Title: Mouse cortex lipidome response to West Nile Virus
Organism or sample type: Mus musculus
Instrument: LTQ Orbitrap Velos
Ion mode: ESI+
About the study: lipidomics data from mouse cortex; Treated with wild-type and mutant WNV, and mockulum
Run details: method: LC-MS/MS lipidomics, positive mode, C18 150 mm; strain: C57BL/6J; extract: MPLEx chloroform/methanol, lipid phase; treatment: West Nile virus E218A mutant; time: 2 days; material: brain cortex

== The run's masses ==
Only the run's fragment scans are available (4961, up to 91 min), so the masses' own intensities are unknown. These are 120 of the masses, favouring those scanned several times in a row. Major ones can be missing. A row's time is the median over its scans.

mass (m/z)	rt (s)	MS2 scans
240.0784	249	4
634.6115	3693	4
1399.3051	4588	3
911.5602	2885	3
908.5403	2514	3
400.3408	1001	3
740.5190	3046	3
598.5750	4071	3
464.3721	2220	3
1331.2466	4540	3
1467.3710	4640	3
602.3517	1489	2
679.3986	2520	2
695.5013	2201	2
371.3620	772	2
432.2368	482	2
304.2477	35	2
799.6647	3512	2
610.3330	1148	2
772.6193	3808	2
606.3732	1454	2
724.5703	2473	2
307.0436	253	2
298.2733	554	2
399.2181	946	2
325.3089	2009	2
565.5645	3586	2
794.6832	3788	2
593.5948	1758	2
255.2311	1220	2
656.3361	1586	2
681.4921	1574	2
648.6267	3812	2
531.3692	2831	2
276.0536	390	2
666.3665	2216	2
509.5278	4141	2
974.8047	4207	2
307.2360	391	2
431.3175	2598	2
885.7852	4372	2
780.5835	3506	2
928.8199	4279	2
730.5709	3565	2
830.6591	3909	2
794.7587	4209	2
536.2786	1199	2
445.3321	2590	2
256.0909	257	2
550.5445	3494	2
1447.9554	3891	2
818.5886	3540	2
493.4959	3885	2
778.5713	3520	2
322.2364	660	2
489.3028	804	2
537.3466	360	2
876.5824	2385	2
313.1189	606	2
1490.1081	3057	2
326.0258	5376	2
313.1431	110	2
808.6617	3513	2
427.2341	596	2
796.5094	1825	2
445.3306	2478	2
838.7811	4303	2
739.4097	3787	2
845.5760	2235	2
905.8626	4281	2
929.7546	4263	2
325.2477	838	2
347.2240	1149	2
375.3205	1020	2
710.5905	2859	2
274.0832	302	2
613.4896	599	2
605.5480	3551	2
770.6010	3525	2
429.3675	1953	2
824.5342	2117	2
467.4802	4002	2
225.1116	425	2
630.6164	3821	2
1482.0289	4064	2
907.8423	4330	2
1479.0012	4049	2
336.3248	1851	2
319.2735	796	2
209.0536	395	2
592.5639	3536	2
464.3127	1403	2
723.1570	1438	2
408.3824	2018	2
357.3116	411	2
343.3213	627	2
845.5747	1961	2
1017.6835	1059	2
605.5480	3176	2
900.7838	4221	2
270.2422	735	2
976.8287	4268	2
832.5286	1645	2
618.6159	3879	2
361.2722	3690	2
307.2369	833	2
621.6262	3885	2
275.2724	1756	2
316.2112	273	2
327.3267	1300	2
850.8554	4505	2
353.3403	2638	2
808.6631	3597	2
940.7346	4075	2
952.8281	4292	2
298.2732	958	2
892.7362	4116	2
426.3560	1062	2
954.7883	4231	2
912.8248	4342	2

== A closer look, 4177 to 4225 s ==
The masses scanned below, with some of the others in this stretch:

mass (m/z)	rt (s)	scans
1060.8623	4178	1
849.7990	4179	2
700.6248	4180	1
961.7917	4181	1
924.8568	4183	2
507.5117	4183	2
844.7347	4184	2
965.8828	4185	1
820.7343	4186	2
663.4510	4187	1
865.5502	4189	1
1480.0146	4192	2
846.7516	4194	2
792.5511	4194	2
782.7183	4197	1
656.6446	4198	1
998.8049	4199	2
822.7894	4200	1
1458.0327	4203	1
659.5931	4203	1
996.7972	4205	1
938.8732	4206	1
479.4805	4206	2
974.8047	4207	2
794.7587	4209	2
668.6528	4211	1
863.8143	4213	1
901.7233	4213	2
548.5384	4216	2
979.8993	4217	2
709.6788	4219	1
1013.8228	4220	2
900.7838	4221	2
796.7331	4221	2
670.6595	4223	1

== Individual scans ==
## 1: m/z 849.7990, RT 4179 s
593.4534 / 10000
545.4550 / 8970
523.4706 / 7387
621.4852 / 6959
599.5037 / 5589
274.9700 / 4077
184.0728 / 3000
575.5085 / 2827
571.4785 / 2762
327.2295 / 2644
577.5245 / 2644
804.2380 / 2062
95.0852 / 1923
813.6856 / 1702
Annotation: Ion formula probably C53H105N2O5+. A better scan would help confirm this.

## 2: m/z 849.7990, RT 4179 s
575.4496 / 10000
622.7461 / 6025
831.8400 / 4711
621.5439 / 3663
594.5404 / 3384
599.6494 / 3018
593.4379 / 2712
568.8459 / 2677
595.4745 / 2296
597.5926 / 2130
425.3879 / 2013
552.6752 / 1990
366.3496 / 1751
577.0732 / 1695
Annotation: Ion formula probably C53H105N2O5+. A better scan would help confirm this.

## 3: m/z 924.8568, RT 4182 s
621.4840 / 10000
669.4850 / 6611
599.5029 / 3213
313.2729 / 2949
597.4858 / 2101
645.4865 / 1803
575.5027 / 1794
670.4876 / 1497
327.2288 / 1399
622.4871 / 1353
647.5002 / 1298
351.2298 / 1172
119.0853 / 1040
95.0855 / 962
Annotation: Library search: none. Formula: undetermined. Small ions: 119.0853 C9H11+, 95.0855 C7H11+.

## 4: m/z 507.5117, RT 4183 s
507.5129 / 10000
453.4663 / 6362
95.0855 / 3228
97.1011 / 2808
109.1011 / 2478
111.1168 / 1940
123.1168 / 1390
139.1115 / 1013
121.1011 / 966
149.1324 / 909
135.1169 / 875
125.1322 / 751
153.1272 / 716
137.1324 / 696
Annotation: Ion formula probably C34H67O2+. Confidence 0.52.
Annotated peaks: 507.5129 C34H67O2+ precursor | 453.4663 C30H61O2+ loss of C4H6 | 153.1272 C10H17O+ | 149.1324 C11H17+ | 139.1115 C9H15O+ | 137.1324 C10H17+ | 135.1169 C10H15+ | 125.1322 C9H17+ | 123.1168 C9H15+ | 121.1011 C9H13+ | 111.1168 C8H15+ | 109.1011 C8H13+ | 97.1011 C7H13+ | 95.0855 C7H11+

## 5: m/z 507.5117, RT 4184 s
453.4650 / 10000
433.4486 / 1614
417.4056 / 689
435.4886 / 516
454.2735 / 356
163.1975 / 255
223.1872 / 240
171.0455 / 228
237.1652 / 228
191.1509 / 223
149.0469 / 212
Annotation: Ion formula probably C34H67O2+. A better scan would help confirm this. Confidence 0.74.
Annotated peaks: 453.4650 C30H61O2+ loss of C4H6

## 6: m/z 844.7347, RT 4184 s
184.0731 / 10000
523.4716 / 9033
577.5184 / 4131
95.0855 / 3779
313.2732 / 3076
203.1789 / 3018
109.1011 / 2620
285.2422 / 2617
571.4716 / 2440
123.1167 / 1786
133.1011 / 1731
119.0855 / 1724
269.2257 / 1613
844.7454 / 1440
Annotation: Level 3: TG 50:4 | C53H94O6 | [M+NH4]+.
Annotated peaks: 844.7454 C53H98NO6+ precursor | 577.5184 C37H69O4+ | 571.4716 C37H63O4+ | 523.4716 C33H63O4+ | 313.2732 C19H37O3+ | 285.2422 C17H33O3+ | 269.2257 C20H29+ | 203.1789 C15H23+ | 133.1011 C10H13+ | 123.1167 C9H15+ | 119.0855 C9H11+ | 109.1011 C8H13+ | 95.0855 C7H11+

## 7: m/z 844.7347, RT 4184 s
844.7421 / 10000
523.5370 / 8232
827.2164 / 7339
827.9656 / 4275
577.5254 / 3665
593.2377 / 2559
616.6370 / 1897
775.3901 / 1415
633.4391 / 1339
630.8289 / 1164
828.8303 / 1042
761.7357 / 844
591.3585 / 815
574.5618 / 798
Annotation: Ion formula probably C53H98NO6+.

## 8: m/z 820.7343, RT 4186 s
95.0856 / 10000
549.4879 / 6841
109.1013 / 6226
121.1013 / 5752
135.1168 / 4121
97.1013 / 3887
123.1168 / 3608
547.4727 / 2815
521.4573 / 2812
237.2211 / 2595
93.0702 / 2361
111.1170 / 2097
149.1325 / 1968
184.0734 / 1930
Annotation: [M+NH4]+ of TG 48:2, C51H94O6 (rule-based lipid annotation).
Annotated peaks: 549.4879 C35H65O4+ | 547.4727 C35H63O4+ | 521.4573 C33H61O4+ | 237.2211 C16H29O+ | 149.1325 C11H17+ | 135.1168 C10H15+ | 123.1168 C9H15+ | 121.1013 C9H13+ | 111.1170 C8H15+ | 109.1013 C8H13+ | 97.1013 C7H13+ | 95.0856 C7H11+ | 93.0702 C7H9+

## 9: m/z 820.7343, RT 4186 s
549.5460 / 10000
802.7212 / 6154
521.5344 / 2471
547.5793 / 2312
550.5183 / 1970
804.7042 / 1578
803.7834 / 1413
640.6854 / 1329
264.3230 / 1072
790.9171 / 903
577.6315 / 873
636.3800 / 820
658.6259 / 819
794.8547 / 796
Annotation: Ion formula probably C51H98NO6+. Confidence 0.55.
Annotated peaks: 804.7042 C50H94NO6+ loss of CH4 | 550.5183 C35H68NO3+ | 547.5793 C38H75O+

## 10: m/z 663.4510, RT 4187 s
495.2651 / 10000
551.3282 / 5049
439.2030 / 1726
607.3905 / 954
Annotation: [M+H]+, C42H63O4P, CC(C)(C)c1ccc(OP(=O)(Oc2ccc(C(C)(C)C)cc2C(C)(C)C)Oc2ccc(C(C)(C)C)cc2C(C)(C)C)c(C(C)(C)C)c1, Tris(2,4-di-tert-butylphenyl)phosphate [level 2].
Annotated peaks: 607.3905 C38H56O4P+ loss of C4H8 | 551.3282 C34H48O4P+ | 495.2651 C30H40O4P+ | 439.2030 C26H32O4P+

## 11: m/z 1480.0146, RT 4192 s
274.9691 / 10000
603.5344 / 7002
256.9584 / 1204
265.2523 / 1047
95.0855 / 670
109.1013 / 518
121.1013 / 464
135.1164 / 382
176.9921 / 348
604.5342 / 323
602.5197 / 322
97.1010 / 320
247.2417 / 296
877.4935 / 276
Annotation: Ion C81H150NaO17P2+, likely [M+Na]+ of C81H150O17P2; structure open. Confidence 0.74. Class: Glycerophospholipids.
Annotated peaks: 274.9691 C3H10NaO9P2+ | 265.2523 C18H33O+ | 256.9584 C3H8NaO8P2+ | 121.1013 C9H13+ | 109.1013 C8H13+ | 95.0855 C7H11+

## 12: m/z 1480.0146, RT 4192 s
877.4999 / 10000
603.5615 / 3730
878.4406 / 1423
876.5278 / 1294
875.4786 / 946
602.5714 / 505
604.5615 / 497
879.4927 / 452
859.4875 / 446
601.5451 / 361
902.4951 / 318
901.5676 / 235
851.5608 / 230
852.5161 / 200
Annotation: Ion formula probably C81H150NaO17P2+. A better scan would help confirm this. Some main peaks are unassigned, so the spectrum may be mixed.

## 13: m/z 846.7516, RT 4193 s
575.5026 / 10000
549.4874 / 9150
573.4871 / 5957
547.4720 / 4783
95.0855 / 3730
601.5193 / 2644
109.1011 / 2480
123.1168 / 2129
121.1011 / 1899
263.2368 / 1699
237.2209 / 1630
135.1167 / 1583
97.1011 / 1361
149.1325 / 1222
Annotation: triacylglycerol; TG 50:3; C53H96O6; [M+NH4]+.
Annotated peaks: 601.5193 C39H69O4+ | 575.5026 C37H67O4+ | 573.4871 C37H65O4+ | 549.4874 C35H65O4+ | 547.4720 C35H63O4+ | 263.2368 C18H31O+ | 237.2209 C16H29O+ | 149.1325 C11H17+ | 135.1167 C10H15+ | 123.1168 C9H15+ | 121.1011 C9H13+ | 109.1011 C8H13+ | 97.1011 C7H13+ | 95.0855 C7H11+

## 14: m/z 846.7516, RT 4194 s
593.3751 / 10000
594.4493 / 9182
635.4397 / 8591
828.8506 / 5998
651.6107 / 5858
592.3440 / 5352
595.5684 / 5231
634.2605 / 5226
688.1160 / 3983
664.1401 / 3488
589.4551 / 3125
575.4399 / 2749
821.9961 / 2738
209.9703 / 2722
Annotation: Ion formula probably C53H100NO6+.

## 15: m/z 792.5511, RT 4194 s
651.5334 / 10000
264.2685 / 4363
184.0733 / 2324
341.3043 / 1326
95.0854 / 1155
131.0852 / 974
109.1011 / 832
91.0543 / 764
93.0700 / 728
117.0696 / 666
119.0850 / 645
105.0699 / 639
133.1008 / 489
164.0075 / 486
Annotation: Composition C45H79NO8P+; not identified further.

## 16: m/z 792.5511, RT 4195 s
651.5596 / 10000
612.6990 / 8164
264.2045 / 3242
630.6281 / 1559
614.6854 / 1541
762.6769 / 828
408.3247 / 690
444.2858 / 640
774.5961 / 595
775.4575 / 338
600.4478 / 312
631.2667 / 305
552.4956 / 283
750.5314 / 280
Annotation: Composition C45H79NO8P+; not identified further. A better scan would help confirm this.

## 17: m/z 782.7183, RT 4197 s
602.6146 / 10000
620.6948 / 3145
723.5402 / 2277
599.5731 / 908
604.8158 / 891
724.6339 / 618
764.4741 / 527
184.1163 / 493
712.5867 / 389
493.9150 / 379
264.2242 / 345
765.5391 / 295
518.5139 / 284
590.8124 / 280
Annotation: Ion formula probably C48H96NO6+. A better scan would help confirm this. Some main peaks are unassigned, so the spectrum may be mixed.

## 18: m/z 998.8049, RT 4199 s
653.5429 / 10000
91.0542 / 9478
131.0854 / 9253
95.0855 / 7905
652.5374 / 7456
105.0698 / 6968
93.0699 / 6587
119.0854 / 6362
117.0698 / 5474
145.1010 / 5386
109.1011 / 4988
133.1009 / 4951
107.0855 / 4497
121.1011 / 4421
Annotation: Ion formula probably C65H106NO6+. Confidence 0.88. Class: Glycerolipids. What was isolated is the M+2 isotope of that ion.

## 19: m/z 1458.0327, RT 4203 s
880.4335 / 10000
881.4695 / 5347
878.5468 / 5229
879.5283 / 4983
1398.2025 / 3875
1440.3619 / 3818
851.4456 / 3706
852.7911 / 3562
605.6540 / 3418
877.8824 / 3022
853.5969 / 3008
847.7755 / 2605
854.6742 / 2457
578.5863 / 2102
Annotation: Ion formula probably C81H151O17P2+. This ion alone may not settle the call. Some main peaks are unassigned, so the spectrum may be mixed.

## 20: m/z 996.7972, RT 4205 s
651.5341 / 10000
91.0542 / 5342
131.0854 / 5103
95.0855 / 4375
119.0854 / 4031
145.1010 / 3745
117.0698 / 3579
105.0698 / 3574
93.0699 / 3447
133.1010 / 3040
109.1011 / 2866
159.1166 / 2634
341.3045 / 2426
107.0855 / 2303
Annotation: Lipid: TG 62:12 (C65H102O6, [M+NH4]+).
Annotated peaks: 651.5341 C43H71O4+ | 341.3045 C21H41O3+ | 159.1166 C12H15+ | 145.1010 C11H13+ | 133.1010 C10H13+ | 131.0854 C10H11+ | 119.0854 C9H11+ | 117.0698 C9H9+ | 109.1011 C8H13+ | 107.0855 C8H11+ | 105.0698 C8H9+ | 95.0855 C7H11+ | 93.0699 C7H9+ | 91.0542 C7H7+

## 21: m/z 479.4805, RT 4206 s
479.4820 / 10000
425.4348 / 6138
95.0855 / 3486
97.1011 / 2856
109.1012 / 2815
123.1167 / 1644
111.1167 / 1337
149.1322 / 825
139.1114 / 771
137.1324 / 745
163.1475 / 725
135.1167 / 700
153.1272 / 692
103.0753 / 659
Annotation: Ion formula probably C32H63O2+. Confidence 0.58.
Annotated peaks: 479.4820 C32H63O2+ precursor | 425.4348 C28H57O2+ loss of C4H6 | 163.1475 C12H19+ | 153.1272 C10H17O+ | 149.1322 C11H17+ | 139.1114 C9H15O+ | 137.1324 C10H17+ | 135.1167 C10H15+ | 123.1167 C9H15+ | 111.1167 C8H15+ | 109.1012 C8H13+ | 103.0753 C5H11O2+ | 97.1011 C7H13+ | 95.0855 C7H11+

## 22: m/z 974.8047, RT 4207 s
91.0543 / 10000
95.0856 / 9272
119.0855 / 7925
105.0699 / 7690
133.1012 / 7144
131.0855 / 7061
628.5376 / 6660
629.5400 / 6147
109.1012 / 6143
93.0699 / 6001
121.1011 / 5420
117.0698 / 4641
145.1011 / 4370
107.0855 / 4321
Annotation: Composition C63H106NO6+; not identified further. Confidence 0.91. Class: Glycerolipids. What was isolated is the M+2 isotope of that ion.

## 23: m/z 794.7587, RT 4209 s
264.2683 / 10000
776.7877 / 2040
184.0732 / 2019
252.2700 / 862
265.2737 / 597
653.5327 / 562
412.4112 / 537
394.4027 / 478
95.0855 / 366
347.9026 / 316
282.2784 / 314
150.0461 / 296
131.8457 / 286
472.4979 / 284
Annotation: Ion C50H100NO5+, likely [M+H]+ of C50H99NO5; structure open. Confidence 0.78.
Annotated peaks: 394.4027 C26H52NO+ | 264.2683 C18H34N+
Possible structures for C50H99NO5 [M+H]+ (probability): CCCCCCCCCCCCCC=CC(O)C(CO)NC(=O)CCCCCCCCCCCCCCCOCCCCCCCCCCCCCCCCO (17%) | CCCCCCCCCCCCCC=CC(O)C(CO)NC(=O)CCCCCCCCCCCCCCCCCCCCCCCCCCCCCOCCO (in silico) (4%) | none of these (79%)

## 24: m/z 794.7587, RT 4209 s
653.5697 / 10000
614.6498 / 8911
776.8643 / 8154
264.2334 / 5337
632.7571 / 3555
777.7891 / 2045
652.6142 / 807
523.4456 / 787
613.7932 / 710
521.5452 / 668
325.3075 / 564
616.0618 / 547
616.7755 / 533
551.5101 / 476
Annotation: Ion formula probably C50H100NO5+. Some main peaks are unassigned, so the spectrum may be mixed.

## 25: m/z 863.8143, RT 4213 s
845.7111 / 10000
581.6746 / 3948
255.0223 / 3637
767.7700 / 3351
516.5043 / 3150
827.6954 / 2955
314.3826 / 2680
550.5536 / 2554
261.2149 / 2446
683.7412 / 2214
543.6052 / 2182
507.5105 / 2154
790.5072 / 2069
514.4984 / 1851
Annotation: Ion formula probably C54H107N2O5+. This ion alone may not settle the call.

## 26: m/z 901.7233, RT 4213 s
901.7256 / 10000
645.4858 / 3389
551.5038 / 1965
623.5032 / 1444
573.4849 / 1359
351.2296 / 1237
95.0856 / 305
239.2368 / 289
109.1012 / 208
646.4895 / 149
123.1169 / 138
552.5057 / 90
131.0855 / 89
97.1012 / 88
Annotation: Ion formula probably C57H98NaO6+.
Annotated peaks: 901.7256 C57H98NaO6+ precursor | 645.4858 C41H66NaO4+ | 551.5038 C35H67O4+ | 351.2296 C22H32NaO2+ | 239.2368 C16H31O+ | 123.1169 C9H15+ | 109.1012 C8H13+ | 95.0856 C7H11+

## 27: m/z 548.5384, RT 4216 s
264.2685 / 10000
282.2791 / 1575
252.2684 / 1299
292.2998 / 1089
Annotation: Fragments are those of a ceramide. Mass fits Cer 18:1;O2/18:0, C36H71NO3, as [M+H-H2O]+.
Annotated peaks: 292.2998 C20H38N+ | 282.2791 C18H36NO+ | 264.2685 C18H34N+ | 252.2684 C17H34N+

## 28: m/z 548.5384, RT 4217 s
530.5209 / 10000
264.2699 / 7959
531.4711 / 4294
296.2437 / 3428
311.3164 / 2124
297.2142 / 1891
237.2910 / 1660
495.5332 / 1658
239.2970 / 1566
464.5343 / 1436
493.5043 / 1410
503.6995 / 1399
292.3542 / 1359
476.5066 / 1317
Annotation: ceramide; Cer 18:1;O2/18:0; C36H71NO3; [M+H-H2O]+.

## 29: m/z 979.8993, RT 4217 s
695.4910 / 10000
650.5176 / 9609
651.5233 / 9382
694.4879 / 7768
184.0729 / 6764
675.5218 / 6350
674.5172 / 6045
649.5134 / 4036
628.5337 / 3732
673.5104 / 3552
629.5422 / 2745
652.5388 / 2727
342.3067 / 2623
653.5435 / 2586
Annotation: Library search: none. Formula: undetermined.

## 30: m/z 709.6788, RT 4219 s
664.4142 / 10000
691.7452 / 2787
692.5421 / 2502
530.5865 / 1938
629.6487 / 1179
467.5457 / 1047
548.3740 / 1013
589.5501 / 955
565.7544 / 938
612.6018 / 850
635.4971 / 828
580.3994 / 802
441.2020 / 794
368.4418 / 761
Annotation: Ion formula probably C44H89N2O4+. This ion alone may not settle the call.

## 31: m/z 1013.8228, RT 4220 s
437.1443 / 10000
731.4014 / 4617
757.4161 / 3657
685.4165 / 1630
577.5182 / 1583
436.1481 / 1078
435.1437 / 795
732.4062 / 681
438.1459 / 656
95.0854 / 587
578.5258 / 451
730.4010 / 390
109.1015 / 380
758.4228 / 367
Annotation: Ion formula probably C65H109N2O6+. This ion alone may not settle the call.

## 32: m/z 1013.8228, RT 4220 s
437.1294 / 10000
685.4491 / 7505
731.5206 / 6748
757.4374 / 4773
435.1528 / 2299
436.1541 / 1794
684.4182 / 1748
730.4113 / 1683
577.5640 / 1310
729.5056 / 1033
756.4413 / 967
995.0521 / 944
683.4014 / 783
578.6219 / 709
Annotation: Ion formula probably C65H109N2O6+. This ion alone may not settle the call.

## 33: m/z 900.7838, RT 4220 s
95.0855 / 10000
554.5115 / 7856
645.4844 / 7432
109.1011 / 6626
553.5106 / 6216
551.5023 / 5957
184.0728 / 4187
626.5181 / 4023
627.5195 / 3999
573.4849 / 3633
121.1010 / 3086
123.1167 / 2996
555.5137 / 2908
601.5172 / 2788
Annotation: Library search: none. Formula: undetermined. Small ions: 123.1167 C9H15+, 121.1010 C9H13+, 109.1011 C8H13+, 95.0855 C7H11+.

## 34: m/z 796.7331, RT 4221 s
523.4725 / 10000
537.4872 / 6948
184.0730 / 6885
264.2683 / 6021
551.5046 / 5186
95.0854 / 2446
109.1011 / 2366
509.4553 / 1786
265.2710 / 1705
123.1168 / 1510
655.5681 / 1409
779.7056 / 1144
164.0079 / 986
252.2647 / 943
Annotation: Precursor ion composition C49H98NO6+; no structure assigned.
Annotated peaks: 551.5046 C35H67O4+ | 537.4872 C34H65O4+ | 523.4725 C33H63O4+ | 509.4553 C32H61O4+ | 264.2683 C18H34N+ | 123.1168 C9H15+ | 109.1011 C8H13+ | 95.0854 C7H11+

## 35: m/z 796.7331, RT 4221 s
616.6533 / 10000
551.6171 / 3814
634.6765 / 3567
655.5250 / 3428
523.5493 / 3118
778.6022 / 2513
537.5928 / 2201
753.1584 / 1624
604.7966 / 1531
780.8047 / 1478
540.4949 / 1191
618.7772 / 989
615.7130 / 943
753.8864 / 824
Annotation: Ion formula probably C49H98NO6+. A better scan would help confirm this.

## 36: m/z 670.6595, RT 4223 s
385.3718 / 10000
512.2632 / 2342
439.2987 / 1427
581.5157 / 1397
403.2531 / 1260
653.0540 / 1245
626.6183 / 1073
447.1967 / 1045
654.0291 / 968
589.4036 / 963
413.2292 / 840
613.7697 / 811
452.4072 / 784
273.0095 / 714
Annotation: Ion formula probably C42H86NO4+. What was isolated is the M+2 isotope of that ion.

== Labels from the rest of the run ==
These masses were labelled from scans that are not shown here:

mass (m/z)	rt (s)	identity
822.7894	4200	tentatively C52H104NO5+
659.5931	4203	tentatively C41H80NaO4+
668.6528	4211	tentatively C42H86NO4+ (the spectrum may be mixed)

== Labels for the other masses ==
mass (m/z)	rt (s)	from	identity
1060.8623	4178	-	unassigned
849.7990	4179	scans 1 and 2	tentatively C53H105N2O5+
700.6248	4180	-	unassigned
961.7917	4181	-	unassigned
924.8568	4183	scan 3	unassigned
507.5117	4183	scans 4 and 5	tentatively C34H67O2+
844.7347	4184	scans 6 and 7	TG 50:4, C53H94O6 [M+NH4]+
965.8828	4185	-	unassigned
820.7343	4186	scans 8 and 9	TG 48:2, C51H94O6 [M+NH4]+
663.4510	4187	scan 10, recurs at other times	putatively Tris(2,4-di-tert-butylphenyl)phosphate, C42H63O4P [M+H]+, usually a lab contaminant (perhaps background, or a peak's tail)
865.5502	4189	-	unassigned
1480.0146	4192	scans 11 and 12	probably C81H150O17P2 [M+Na]+
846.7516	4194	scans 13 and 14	TG 50:3, C53H96O6 [M+NH4]+
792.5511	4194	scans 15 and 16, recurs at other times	probably C45H79NO8P+ (perhaps background, or a peak's tail)
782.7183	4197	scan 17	tentatively C48H96NO6+ (the spectrum may be mixed)
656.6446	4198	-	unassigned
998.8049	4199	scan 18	perhaps an isotope peak of C65H106NO6+
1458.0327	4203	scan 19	tentatively C81H151O17P2+ (the spectrum may be mixed)
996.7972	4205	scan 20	TG 62:12, C65H102O6 [M+NH4]+
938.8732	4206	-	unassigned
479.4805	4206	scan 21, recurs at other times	tentatively C32H63O2+ (perhaps background, or a peak's tail)
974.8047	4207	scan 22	perhaps an isotope peak of C63H106NO6+
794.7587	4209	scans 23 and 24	probably C50H99NO5 [M+H]+
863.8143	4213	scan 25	tentatively C54H107N2O5+
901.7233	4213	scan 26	tentatively C57H98NaO6+
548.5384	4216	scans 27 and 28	Cer 18:1;O2/18:0, C36H71NO3 [M+H-H2O]+
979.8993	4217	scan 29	unassigned
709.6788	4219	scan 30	tentatively C44H89N2O4+
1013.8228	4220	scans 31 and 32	tentatively C65H109N2O6+
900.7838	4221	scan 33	unassigned
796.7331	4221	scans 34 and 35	C49H98NO6+
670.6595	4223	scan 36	perhaps an isotope peak of C42H86NO4+